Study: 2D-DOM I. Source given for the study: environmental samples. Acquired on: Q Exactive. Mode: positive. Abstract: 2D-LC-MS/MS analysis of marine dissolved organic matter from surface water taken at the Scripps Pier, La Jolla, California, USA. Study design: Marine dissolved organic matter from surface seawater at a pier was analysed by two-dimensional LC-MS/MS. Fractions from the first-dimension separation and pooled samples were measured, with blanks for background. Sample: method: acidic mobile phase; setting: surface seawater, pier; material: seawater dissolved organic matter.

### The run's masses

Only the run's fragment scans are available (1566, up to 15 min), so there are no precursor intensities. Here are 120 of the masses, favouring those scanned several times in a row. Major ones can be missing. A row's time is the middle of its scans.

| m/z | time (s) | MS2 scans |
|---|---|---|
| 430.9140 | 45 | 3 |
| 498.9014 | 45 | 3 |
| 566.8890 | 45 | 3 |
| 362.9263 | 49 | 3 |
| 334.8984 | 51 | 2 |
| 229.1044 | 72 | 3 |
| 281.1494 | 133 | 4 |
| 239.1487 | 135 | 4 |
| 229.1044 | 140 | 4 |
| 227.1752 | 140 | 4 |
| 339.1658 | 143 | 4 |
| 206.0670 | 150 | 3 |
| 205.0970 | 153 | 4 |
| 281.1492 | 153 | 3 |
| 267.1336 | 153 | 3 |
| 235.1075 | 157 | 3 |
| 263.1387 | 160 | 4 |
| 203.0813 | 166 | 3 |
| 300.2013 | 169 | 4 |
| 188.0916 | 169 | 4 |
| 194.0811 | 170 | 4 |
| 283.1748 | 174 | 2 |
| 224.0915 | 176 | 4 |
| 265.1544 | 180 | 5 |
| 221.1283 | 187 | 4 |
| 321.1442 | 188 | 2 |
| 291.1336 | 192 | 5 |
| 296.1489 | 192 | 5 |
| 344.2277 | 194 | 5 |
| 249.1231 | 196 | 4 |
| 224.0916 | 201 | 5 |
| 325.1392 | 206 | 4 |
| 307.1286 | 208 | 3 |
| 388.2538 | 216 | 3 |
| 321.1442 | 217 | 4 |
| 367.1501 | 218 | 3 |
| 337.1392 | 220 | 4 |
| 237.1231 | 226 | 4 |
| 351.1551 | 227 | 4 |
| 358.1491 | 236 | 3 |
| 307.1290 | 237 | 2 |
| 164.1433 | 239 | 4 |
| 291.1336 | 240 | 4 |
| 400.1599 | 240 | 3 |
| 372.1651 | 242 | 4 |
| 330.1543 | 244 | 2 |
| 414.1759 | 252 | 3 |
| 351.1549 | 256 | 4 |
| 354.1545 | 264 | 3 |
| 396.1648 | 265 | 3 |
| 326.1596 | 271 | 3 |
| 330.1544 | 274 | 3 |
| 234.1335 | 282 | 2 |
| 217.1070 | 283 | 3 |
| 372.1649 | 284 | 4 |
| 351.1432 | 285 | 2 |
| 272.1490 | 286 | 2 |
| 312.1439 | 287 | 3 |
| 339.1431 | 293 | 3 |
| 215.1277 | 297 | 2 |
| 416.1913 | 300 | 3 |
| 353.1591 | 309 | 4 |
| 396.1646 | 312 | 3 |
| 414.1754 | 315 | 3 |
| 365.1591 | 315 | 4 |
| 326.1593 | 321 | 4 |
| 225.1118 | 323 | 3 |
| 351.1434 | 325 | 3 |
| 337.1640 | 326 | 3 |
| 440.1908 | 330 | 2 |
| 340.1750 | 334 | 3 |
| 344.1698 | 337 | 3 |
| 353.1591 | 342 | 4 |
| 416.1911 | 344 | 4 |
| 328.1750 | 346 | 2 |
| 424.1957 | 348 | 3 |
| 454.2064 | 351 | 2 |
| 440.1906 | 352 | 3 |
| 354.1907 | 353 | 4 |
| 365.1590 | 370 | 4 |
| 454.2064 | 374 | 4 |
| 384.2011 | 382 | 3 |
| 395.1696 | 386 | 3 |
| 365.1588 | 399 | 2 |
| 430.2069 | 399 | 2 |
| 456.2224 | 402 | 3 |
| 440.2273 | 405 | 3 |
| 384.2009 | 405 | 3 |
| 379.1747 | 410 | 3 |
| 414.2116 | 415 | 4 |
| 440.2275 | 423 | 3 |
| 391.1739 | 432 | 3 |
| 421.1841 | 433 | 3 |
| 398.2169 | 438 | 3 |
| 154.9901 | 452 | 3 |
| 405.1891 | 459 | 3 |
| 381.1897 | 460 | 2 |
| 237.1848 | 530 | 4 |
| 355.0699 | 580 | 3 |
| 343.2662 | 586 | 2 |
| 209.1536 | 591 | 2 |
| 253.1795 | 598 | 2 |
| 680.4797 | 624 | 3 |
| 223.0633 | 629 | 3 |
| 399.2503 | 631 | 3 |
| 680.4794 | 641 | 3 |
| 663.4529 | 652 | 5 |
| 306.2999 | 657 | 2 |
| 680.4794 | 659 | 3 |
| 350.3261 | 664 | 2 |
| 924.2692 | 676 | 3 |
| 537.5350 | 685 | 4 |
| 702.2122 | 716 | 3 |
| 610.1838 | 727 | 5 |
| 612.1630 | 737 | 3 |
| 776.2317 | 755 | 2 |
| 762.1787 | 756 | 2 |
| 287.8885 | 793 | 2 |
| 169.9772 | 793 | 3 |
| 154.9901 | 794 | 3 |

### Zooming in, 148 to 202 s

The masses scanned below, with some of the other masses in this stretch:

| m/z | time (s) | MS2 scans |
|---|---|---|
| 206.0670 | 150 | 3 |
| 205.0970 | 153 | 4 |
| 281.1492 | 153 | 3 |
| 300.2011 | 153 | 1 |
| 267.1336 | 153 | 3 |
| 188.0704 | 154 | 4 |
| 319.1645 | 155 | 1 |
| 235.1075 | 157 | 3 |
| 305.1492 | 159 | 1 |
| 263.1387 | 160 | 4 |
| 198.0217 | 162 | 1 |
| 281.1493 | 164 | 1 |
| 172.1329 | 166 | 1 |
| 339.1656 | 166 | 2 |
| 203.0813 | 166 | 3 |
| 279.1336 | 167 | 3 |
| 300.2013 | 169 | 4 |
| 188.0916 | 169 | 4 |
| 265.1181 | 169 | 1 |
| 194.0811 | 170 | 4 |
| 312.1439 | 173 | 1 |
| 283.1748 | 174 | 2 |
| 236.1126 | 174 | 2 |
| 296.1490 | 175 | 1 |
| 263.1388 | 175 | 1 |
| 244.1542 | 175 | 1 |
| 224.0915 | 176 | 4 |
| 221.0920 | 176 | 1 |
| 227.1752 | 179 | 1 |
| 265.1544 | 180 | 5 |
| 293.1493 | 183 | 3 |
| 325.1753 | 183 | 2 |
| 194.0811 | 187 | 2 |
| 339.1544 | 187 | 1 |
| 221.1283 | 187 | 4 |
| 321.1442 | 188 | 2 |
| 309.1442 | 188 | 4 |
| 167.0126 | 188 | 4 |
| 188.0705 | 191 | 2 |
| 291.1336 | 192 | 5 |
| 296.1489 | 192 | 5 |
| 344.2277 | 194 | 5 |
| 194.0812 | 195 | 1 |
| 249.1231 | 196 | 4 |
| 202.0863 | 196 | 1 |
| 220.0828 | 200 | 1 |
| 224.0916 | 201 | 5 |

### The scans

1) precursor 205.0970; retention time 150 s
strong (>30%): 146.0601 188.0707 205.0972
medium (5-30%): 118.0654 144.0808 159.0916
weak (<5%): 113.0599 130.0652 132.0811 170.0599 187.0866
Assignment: Tryptophan, C11H12N2O2, [M+H]+, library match (level 2). SMILES NC(Cc1c[nH]c2ccccc12)C(=O)O Alternative with the same formula: O=C(O)CNCc1c[nH]c2ccccc12.
Peaks: 118.0654: C8H8N+ (loss of C3H5NO2); 130.0652: C9H8N+ (loss of C2H5NO2); 132.0811: C9H10N+ (loss of C2H3NO2); 144.0808: C10H10N+ (loss of CH3NO2); 146.0601: C9H8NO+ (loss of C2H5NO); 159.0916: C10H11N2+ (loss of CH2O2); 170.0599: C11H8NO+ (loss of H2O + NH3); 188.0707: C11H10NO2+ (loss of NH3); 205.0972: precursor

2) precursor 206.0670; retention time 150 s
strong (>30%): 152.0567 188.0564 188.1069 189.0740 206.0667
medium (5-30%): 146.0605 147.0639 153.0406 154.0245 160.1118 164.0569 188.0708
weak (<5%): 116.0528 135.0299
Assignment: Ion formula probably C8H8N5O2+. This spectrum alone may not be enough to confirm it. Estimated probability 0.84.
Structure candidates for C8H7N5O2 [M+H]+, most likely first: N-(6-oxo-1,7-dihydropurin-2-yl)prop-2-enamide, C=CC(=O)Nc1nc2nc[nH]c2c(=O)[nH]1, p=0.07; 3-[(6-oxo-1,7-dihydropurin-2-yl)amino]prop-2-enal, O=CC=CNc1nc2nc[nH]c2c(=O)[nH]1, p=0.03; none of these, p=0.90
Peaks: 135.0299: C5H3N4O+ (loss of C3H5NO); 152.0567: C5H6N5O+ (loss of C3H2O); 153.0406: C5H5N4O2+ (loss of C3H3N); 164.0569: C6H6N5O+ (loss of C2H2O); 188.0564: C8H6N5O+ (loss of H2O); 206.0667: precursor

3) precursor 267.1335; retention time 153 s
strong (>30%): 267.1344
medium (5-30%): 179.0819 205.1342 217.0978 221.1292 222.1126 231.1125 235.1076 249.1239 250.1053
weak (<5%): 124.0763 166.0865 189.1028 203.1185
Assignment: Ion C13H19N2O4+, likely [M+H]+ of C13H18N2O4; structure open. Estimated probability 0.73.
Peaks: 124.0763: C7H10NO+; 166.0865: C9H12NO2+; 179.0819: C9H11N2O2+ (loss of C4H8O2); 189.1028: C11H13N2O+ (loss of C2H6O3); 203.1185: C12H15N2O+ (loss of CH2O2 + H2O); 205.1342: C12H17N2O+ (loss of CH2O3); 217.0978: C12H13N2O2+; 221.1292: C12H17N2O2+ (loss of CH2O2); 222.1126: C12H16NO3+ (loss of CH3NO); 231.1125: C13H15N2O2+ (loss of 2 H2O); 235.1076: C12H15N2O3+ (loss of CH4O); 249.1239: C13H17N2O3+ (loss of H2O); 267.1344: precursor

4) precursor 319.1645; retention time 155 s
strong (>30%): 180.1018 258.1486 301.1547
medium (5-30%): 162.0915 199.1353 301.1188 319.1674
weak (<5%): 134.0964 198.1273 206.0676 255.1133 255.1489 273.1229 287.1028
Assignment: Ion C17H23N2O4+, likely [M+H]+ of C17H22N2O4; structure open. Estimated probability 0.87.
Structure candidates for C17H22N2O4 [M+H]+, most likely first: Cc1c(C(=O)O)[nH]c(C(C)(C)c2[nH]c(C(=O)O)c(C)c2C)c1C, p=0.15; none of these, p=0.85
Peaks: 162.0915: C10H12NO+; 180.1018: C10H14NO2+; 258.1486: C16H20NO2+ (loss of CH3NO2); 301.1547: C17H21N2O3+ (loss of H2O); 319.1674: precursor

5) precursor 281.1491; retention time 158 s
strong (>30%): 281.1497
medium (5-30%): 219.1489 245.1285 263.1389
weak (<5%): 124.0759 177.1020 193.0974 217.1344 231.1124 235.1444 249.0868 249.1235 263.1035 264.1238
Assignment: The ion is C14H21N2O4+. Estimated probability 1.00.
Peaks: 124.0759: C7H10NO+; 177.1020: C10H13N2O+; 193.0974: C10H13N2O2+ (loss of C4H8O2); 217.1344: C13H17N2O+ (loss of CH2O2 + H2O); 219.1489: C13H19N2O+ (loss of CH2O3); 231.1124: C13H15N2O2+; 235.1444: C13H19N2O2+ (loss of CH2O2); 245.1285: C14H17N2O2+ (loss of 2 H2O); 249.1235: C13H17N2O3+ (loss of CH4O); 263.1389: C14H19N2O3+ (loss of H2O); 264.1238: C14H18NO4+ (loss of NH3); 281.1497: precursor

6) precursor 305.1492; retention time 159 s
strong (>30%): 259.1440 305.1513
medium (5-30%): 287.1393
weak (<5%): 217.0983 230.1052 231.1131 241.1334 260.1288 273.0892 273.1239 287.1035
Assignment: The ion is C16H21N2O4+. Estimated probability 1.00.
Structure candidates for C16H20N2O4 [M+H]+, most likely first: O=C1CC2OCC=C3CN4CCC5(C(=O)O)C(N1)C2C3CC45, p=0.06; CCC1=C(C=C2NC(=O)C(CCC(=O)O)=C2C)NC(=O)C1C, p=0.05; CCC1C(=O)NC(C=C2NC(=O)C(CCC(=O)O)=C2C)=C1C, p=0.04; none of these, p=0.85
Peaks: 259.1440: C15H19N2O2+ (loss of CH2O2); 287.1393: C16H19N2O3+ (loss of H2O); 305.1513: precursor

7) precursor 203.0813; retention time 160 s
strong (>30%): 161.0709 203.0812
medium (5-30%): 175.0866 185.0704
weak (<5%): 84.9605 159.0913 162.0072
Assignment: Ion C11H11N2O2+, likely [M+H]+ of C11H10N2O2; structure open. Estimated probability 0.87.
Structure candidates for C11H10N2O2 [M+H]+, most likely first: 2-(4-methylquinazolin-2-yl)acetic acid, Cc1nc(CC(=O)O)nc2ccccc12, p=0.17; 2-(3-methylquinoxalin-2-yl)acetic acid, Cc1nc2ccccc2nc1CC(=O)O, p=0.04; none of these, p=0.79
Peaks: 161.0709: C9H9N2O+ (loss of C2H2O); 175.0866: C10H11N2O+ (loss of CO); 185.0704: C11H9N2O+ (loss of H2O); 203.0812: precursor

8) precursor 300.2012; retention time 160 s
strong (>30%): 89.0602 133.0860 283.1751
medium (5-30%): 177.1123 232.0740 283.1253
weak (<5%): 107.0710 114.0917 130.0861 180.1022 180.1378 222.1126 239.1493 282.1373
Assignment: [M+NH4]+ of C12H26O7: Hexaethylene glycol, OCCOCCOCCOCCOCCOCCO. Estimated probability 0.93.
Structure candidates for C12H26O7 [M+NH4]+, most likely first: Hexaethylene glycol, OCCOCCOCCOCCOCCOCCO, p=0.93; none of these, p=0.07
Peaks: 89.0602: C4H9O2+ from *CCOCCO; 133.0860: C6H13O3+ from *CCOCCOCCO; 239.1493: C10H23O6+ from *OCCOCCOCCOCCOCCO; 283.1751: C12H27O7+ (loss of NH3)

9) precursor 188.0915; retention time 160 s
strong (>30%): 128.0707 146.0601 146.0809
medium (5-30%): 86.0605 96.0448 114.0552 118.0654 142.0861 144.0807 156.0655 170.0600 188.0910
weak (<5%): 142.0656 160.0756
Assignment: The ion is C8H14NO4+. Estimated probability 1.00.
Peaks: 86.0605: C4H8NO+; 96.0448: C5H6NO+ (loss of C3H8O3); 114.0552: C5H8NO2+ (loss of C3H6O2); 128.0707: C6H10NO2+ (loss of C2H4O2); 142.0861: C7H12NO2+ (loss of CH2O2); 146.0809: C6H12NO3+ (loss of C2H2O); 156.0655: C7H10NO3+ (loss of CH4O); 188.0910: precursor

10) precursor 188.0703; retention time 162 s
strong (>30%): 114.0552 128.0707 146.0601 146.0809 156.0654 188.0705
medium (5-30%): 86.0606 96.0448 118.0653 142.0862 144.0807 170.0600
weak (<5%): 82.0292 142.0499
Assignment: Elutes with scan 1, and together they fit one molecule, C11H12N2O2, as [M+H]+ there and [M+H-NH3]+ here. The ion is then C11H10NO2+.

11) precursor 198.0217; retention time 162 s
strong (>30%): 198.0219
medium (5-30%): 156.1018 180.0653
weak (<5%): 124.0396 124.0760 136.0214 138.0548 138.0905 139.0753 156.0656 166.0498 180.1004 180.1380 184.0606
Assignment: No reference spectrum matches. No confident formula. Fragments with one fitting formula: 124.0396 C6H6NO2+.

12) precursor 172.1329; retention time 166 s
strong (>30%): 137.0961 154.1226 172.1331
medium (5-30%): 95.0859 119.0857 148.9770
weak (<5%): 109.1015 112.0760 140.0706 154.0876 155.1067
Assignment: C9H17NO2, seen as [M+H]+. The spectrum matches gabapentin, C1CCCC(CN)(CC(=O)O)C1 (MSI level 2).
Peaks: 95.0859: C7H11+ (loss of C2H7NO2); 109.1015: C8H13+ (loss of CH5NO2); 119.0857: C9H11+ (loss of 2 H2O + NH3); 137.0961: C9H13O+ (loss of H2O + NH3); 154.1226: C9H16NO+ (loss of H2O); 155.1067: C9H15O2+ (loss of NH3); 172.1331: precursor

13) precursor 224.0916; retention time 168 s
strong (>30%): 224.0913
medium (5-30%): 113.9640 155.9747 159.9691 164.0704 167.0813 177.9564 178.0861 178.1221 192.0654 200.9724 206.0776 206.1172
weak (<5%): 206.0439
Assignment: Ion C11H14NO4+, likely [M+H]+ of C11H13NO4; structure open.

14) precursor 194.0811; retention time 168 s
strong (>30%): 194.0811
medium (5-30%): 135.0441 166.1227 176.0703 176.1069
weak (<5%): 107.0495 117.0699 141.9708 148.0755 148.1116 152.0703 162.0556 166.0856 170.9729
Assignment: The ion is C10H12NO3+. Estimated probability 0.99.
Structure candidates for C10H11NO3 [M+H]+, most likely first: actarit, CC(=O)Nc1ccc(CC(=O)O)cc1, p=0.15; N-acetyl-alpha-phenylglycine, CC(=O)NC(C(=O)O)c1ccccc1, p=0.13; N-[(E)-2-(2,5-dihydroxyphenyl)ethenyl]-N-methylformamide, CN(C=O)C=Cc1cc(O)ccc1O, p=0.07; none of these, p=0.65
Peaks: 107.0495: C7H7O+ (loss of C3H5NO2); 117.0699: C9H9+ (loss of CH3NO3); 135.0441: C8H7O2+ (loss of C2H5NO); 148.0755: C9H10NO+ (loss of CH2O2); 152.0703: C8H10NO2+ (loss of C2H2O); 162.0556: C9H8NO2+ (loss of CH4O); 166.0856: C9H12NO2+ (loss of CO); 176.0703: C10H10NO2+ (loss of H2O); 194.0811: precursor

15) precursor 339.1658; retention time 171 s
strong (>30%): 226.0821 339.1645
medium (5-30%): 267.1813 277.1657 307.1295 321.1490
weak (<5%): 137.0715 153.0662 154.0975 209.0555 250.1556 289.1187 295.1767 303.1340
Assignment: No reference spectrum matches. No confident formula. Losses from the precursor: CO2 to 295.1767. Fragments with one fitting formula: 154.0975 C7H12N3O+, 153.0662 C7H9N2O2+, 137.0715 C7H9N2O+.

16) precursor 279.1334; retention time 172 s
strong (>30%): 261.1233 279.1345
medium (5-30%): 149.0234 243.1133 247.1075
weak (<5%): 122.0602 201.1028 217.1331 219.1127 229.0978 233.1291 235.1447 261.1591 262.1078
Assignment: The ion is C14H19N2O4+. Estimated probability 0.95.
Peaks: 122.0602: C7H8NO+; 149.0234: C8H5O3+; 201.1028: C12H13N2O+ (loss of C2H6O3); 217.1331: C13H17N2O+ (loss of CH2O3); 219.1127: C12H15N2O2+ (loss of C2H4O2); 229.0978: C13H13N2O2+; 233.1291: C13H17N2O2+ (loss of CH2O2); 235.1447: C13H19N2O2+ (loss of CO2); 243.1133: C14H15N2O2+ (loss of 2 H2O); 247.1075: C13H15N2O3+ (loss of CH4O); 261.1233: C14H17N2O3+ (loss of H2O); 262.1078: C14H16NO4+ (loss of NH3); 279.1345: precursor

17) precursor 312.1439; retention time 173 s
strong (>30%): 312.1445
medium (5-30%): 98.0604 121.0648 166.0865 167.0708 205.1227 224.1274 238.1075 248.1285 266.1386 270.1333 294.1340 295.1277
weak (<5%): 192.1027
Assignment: [M+H]+ of C15H21NO6; best candidate, uncertain: Domoic acid, CC(=CC=CC(C)C(=O)O)C1CNC(C(=O)O)C1CC(=O)O. Estimated probability 0.61.
Structure candidates for C15H21NO6 [M+H]+, most likely first: Domoic acid, CC(=CC=CC(C)C(=O)O)C1CNC(C(=O)O)C1CC(=O)O, p=0.61; CC(O)C(C(=O)O)N(C(=O)CCCCC=C=O)C(=O)C1CC1 (in silico), p=0.03; COc1cc(CCNC(CCCC(=O)O)C(=O)O)ccc1O (in silico), p=0.03; none of these, p=0.33
Peaks: 98.0604: C5H8NO+; 121.0648: C8H9O+; 166.0865: C9H12NO2+; 167.0708: C9H11O3+; 192.1027: C11H14NO2+; 205.1227: C13H17O2+; 224.1274: C12H18NO3+ (loss of C3H4O3); 238.1075: C12H16NO4+ (loss of C3H6O2); 248.1285: C14H18NO3+ (loss of CH2O2 + H2O); 266.1386: C14H20NO4+ (loss of CH2O2); 270.1333: C13H20NO5+ (loss of C2H2O); 294.1340: C15H20NO5+ (loss of H2O); 312.1445: precursor

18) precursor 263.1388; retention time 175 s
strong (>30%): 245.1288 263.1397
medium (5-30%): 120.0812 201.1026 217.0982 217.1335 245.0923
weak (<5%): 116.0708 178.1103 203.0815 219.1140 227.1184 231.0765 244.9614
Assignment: The ion is C14H19N2O3+. Estimated probability 0.99.
Peaks: 116.0708: C5H10NO2+; 120.0812: C8H10N+; 201.1026: C12H13N2O+ (loss of C2H6O2); 203.0815: C11H11N2O2+ (loss of C3H8O); 217.0982: C12H13N2O2+ (loss of C2H6O); 217.1335: C13H17N2O+ (loss of CH2O2); 219.1140: C12H15N2O2+ (loss of C2H4O); 227.1184: C14H15N2O+ (loss of 2 H2O); 245.1288: C14H17N2O2+ (loss of H2O); 263.1397: precursor

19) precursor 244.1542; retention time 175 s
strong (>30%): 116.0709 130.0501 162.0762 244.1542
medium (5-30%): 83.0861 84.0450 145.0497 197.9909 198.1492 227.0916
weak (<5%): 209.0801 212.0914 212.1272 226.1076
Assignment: The ion is C12H22NO4+. Estimated probability 1.00. Likely class: Carboxylic acids and derivatives.
Peaks: 83.0861: C6H11+; 84.0450: C4H6NO+; 116.0709: C5H10NO2+; 130.0501: C5H8NO3+; 145.0497: C6H9O4+ (loss of C6H13N); 162.0762: C6H12NO4+ (loss of C6H10); 198.1492: C11H20NO2+ (loss of CH2O2); 244.1542: precursor

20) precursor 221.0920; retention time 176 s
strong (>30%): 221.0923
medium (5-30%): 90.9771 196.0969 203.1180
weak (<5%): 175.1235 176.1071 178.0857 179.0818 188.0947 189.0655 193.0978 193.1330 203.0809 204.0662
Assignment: Ion formula probably C11H13N2O3+. Another ion of the same compound would help confirm this.

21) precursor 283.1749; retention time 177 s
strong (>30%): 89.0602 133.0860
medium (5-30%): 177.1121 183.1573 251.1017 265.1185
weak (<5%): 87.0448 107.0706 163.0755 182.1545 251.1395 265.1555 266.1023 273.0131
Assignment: This mass peaks at the same time as that of scan 8, and the two masses fit one molecule, C12H26O7, as [M+NH4]+ there and [M+H]+ here. [M+H]+ of C12H26O7, probably Hexaethylene glycol, OCCOCCOCCOCCOCCOCCO. Estimated probability 0.81.
Structure candidates for C12H26O7 [M+H]+, most likely first: Hexaethylene glycol, OCCOCCOCCOCCOCCOCCO, p=0.81; none of these, p=0.19
Peaks: 89.0602: C4H9O2+ from *CCOCCO; 133.0860: C6H13O3+ from *CCOCCOCCO; 177.1121: C8H17O4+ from *CCOCCOCCOCCO

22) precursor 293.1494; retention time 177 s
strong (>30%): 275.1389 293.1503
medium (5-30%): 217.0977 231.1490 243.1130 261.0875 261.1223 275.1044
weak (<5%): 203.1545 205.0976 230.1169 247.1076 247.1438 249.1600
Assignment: The ion is C15H21N2O4+. Estimated probability 1.00.
Peaks: 203.1545: C13H19N2+ (loss of C2H2O4); 205.0976: C11H13N2O2+ (loss of C4H8O2); 217.0977: C12H13N2O2+ (loss of C3H8O2); 230.1169: C14H16NO2+ (loss of CH5NO2); 231.1490: C14H19N2O+ (loss of CH2O3); 243.1130: C14H15N2O2+; 247.1076: C13H15N2O3+ (loss of C2H6O); 247.1438: C14H19N2O2+ (loss of CH2O2); 249.1600: C14H21N2O2+ (loss of CO2); 275.1389: C15H19N2O3+ (loss of H2O); 293.1503: precursor

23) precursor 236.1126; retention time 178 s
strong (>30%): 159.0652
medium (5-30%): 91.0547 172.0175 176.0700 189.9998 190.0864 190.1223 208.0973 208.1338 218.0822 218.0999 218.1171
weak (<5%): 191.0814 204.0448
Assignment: The ion is C9H18NO6+. Estimated probability 0.97.
Peaks: 91.0547: C7H7+; 159.0652: C7H11O4+ (loss of C2H7NO2)

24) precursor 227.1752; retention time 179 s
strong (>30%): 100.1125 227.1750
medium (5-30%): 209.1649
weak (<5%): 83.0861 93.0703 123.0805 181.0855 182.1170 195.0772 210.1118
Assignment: The ion is C12H23N2O2+. Estimated probability 1.00.
Peaks: 100.1125: C6H14N+; 182.1170: C10H16NO2+ (loss of C2H7N); 209.1649: C12H21N2O+ (loss of H2O); 227.1750: precursor

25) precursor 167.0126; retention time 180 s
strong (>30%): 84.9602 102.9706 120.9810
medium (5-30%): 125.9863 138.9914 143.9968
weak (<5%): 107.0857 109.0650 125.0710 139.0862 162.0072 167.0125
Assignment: Likely inorganic or metal-containing ion. Estimated probability 0.80.

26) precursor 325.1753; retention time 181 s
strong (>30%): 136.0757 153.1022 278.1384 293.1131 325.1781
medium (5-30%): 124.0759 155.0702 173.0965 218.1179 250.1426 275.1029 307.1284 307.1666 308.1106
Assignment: The ion is C16H25N2O5+. Estimated probability 0.98.
Peaks: 124.0759: C7H10NO+; 136.0757: C8H10NO+; 153.1022: C8H13N2O+; 155.0702: C8H11O3+; 173.0965: C12H13O+; 218.1179: C13H16NO2+; 278.1384: C15H20NO4+ (loss of CH5NO); 307.1666: C16H23N2O4+ (loss of H2O); 325.1781: precursor

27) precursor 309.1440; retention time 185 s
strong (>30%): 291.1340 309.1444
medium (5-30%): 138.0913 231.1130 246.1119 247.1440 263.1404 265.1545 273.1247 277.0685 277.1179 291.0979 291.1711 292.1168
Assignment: The ion is C15H21N2O5+. Estimated probability 0.99.
Peaks: 138.0913: C8H12NO+; 231.1130: C13H15N2O2+ (loss of C2H6O3); 246.1119: C14H16NO3+ (loss of CH5NO2); 247.1440: C14H19N2O2+ (loss of CH2O3); 263.1404: C14H19N2O3+ (loss of CH2O2); 265.1545: C14H21N2O3+ (loss of CO2); 273.1247: C15H17N2O3+ (loss of 2 H2O); 277.1179: C14H17N2O4+ (loss of CH4O); 291.1340: C15H19N2O4+ (loss of H2O); 309.1444: precursor

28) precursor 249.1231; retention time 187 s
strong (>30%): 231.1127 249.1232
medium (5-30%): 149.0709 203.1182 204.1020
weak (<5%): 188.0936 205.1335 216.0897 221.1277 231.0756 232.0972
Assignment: Ion C13H17N2O3+, likely [M+H]+ of C13H16N2O3; structure open. Estimated probability 0.72.
Structure candidates for C13H16N2O3 [M+H]+, most likely first: CC1=C(N2CC2)C(=O)C(CCO)=C(N2CC2)C1=O, p=0.07; Cc1c(CO)c2c(n1C)C(=O)C=C(N(C)C)C2=O, p=0.07; none of these, p=0.86
Peaks: 149.0709: C8H9N2O+; 203.1182: C12H15N2O+ (loss of CH2O2); 204.1020: C12H14NO2+ (loss of CH3NO); 205.1335: C12H17N2O+ (loss of CO2); 231.1127: C13H15N2O2+ (loss of H2O); 232.0972: C13H14NO3+ (loss of NH3); 249.1232: precursor

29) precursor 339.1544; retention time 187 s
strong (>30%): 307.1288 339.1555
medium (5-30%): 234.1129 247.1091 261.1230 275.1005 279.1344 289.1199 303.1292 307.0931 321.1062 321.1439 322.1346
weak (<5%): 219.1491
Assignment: The ion is C16H23N2O6+. Estimated probability 0.99.
Peaks: 219.1491: C13H19N2O+; 234.1129: C13H16NO3+; 261.1230: C14H17N2O3+ (loss of C2H6O3); 279.1344: C14H19N2O4+ (loss of C2H4O2); 307.1288: C15H19N2O5+ (loss of CH4O); 321.1439: C16H21N2O5+ (loss of H2O); 339.1555: precursor

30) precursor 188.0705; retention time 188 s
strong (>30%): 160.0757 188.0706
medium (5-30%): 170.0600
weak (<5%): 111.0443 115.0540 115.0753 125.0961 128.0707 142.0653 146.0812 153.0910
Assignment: The ion is C11H10NO2+. Estimated probability 1.00.
Peaks: 115.0540: C9H7+ (loss of C2H3NO2); 142.0653: C10H8N+ (loss of CH2O2); 160.0757: C10H10NO+ (loss of CO); 170.0600: C11H8NO+ (loss of H2O); 188.0706: precursor

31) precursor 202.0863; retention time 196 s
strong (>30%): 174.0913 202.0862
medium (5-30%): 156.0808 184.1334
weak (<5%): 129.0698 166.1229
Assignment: Ion C12H12NO2+, likely [M+H]+ of C12H11NO2; structure open. Estimated probability 0.78.
Peaks: 156.0808: C11H10N+ (loss of CH2O2); 174.0913: C11H12NO+ (loss of CO); 202.0862: precursor

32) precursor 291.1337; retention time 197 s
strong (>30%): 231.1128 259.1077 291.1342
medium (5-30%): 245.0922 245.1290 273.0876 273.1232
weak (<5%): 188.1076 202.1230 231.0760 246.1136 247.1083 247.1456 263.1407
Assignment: The ion is C15H19N2O4+. Estimated probability 1.00.
Peaks: 188.1076: C12H14NO+; 202.1230: C13H16NO+ (loss of C2H3NO3); 231.0760: C12H11N2O3+ (loss of C3H8O); 231.1128: C13H15N2O2+ (loss of C2H4O2); 245.0922: C13H13N2O3+ (loss of C2H6O); 245.1290: C14H17N2O2+ (loss of CH2O2); 246.1136: C14H16NO3+ (loss of CH3NO); 247.1083: C13H15N2O3+ (loss of C2H4O); 259.1077: C14H15N2O3+ (loss of CH4O); 273.1232: C15H17N2O3+ (loss of H2O); 291.1342: precursor

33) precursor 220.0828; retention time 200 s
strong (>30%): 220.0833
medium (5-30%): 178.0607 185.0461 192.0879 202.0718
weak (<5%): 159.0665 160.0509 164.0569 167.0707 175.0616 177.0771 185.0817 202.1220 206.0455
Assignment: Ion C9H10N5O2+, likely [M+H]+ of C9H9N5O2; structure open. Estimated probability 0.94.
Peaks: 159.0665: C8H7N4+ (loss of CH3NO2); 160.0509: C8H6N3O+ (loss of CH4N2O); 164.0569: C6H6N5O+ (loss of C3H4O); 175.0616: C8H7N4O+ (loss of CH3NO); 177.0771: C8H9N4O+ (loss of HNCO); 178.0607: C8H8N3O2+ (loss of CH2N2); 185.0461: C9H5N4O+ (loss of H2O + NH3); 192.0879: C8H10N5O+ (loss of CO); 202.0718: C9H8N5O+ (loss of H2O); 220.0833: precursor

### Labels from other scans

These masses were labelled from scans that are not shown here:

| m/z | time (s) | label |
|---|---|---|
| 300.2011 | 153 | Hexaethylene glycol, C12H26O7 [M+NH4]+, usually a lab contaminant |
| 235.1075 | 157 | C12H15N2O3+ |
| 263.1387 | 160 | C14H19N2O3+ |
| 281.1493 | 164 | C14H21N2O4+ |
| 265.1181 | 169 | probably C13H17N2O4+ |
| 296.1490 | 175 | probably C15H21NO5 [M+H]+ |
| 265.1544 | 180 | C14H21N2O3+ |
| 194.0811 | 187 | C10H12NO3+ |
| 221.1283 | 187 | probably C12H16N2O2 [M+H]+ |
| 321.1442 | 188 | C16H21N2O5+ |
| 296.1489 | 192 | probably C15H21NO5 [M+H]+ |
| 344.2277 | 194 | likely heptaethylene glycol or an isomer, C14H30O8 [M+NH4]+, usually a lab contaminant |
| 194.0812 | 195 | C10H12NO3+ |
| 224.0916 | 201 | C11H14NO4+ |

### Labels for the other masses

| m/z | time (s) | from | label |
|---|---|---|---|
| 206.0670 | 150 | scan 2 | tentatively C8H8N5O2+ |
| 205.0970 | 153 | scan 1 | putatively Tryptophan or an isomer, C11H12N2O2 [M+H]+ |
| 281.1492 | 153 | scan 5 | C14H21N2O4+ |
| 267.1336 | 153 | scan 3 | probably C13H18N2O4 [M+H]+ |
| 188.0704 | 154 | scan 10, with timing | probably [M+H-NH3]+ of the molecule that gives 205.0970 (putatively Tryptophan or an isomer) |
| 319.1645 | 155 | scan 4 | probably C17H22N2O4 [M+H]+ |
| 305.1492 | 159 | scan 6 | C16H21N2O4+ |
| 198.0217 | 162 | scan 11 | no label |
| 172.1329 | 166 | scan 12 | putatively gabapentin, C9H17NO2 [M+H]+ |
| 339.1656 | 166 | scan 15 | no label |
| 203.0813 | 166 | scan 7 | probably C11H10N2O2 [M+H]+ |
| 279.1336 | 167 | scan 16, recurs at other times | C14H19N2O4+ (perhaps background, or a peak's tail) |
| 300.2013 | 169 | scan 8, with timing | probably [M+NH4]+ of the molecule that gives 283.1748 (likely Hexaethylene glycol), usually a lab contaminant |
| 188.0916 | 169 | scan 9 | C8H14NO4+ |
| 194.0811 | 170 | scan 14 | C10H12NO3+ |
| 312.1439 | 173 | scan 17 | tentatively Domoic acid, C15H21NO6 [M+H]+ |
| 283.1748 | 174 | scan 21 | likely Hexaethylene glycol, C12H26O7 [M+H]+, usually a lab contaminant |
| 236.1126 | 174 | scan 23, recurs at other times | C9H18NO6+ (perhaps background, or a peak's tail) |
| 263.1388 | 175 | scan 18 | C14H19N2O3+ |
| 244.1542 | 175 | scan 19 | C12H22NO4+ |
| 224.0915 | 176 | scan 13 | probably C11H13NO4 [M+H]+ |
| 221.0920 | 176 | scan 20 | tentatively C11H13N2O3+ |
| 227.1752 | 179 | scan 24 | C12H23N2O2+ |
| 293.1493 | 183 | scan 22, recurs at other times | C15H21N2O4+ (perhaps background, or a peak's tail) |
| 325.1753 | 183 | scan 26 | C16H25N2O5+ |
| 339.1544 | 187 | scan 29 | C16H23N2O6+ |
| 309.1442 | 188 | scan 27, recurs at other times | C15H21N2O5+ (perhaps background, or a peak's tail) |
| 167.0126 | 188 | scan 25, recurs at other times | probably an inorganic or metal-containing ion (perhaps background, or a peak's tail) |
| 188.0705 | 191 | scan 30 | C11H10NO2+ |
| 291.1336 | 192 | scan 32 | C15H19N2O4+ |
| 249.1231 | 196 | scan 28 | probably C13H16N2O3 [M+H]+ |
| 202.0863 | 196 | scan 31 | probably C12H11NO2 [M+H]+ |
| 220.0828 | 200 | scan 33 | probably C9H9N5O2 [M+H]+ |

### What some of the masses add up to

- At 153 s, 2 masses probably come from one molecule, putatively Tryptophan or an isomer (C11H12N2O2): 205.0970 [M+H]+ and 188.0704 [M+H-NH3]+.
- At 174 s, 2 masses probably come from one molecule, likely Hexaethylene glycol (C12H26O7), usually a lab contaminant: 283.1748 [M+H]+ and 300.2013 [M+NH4]+.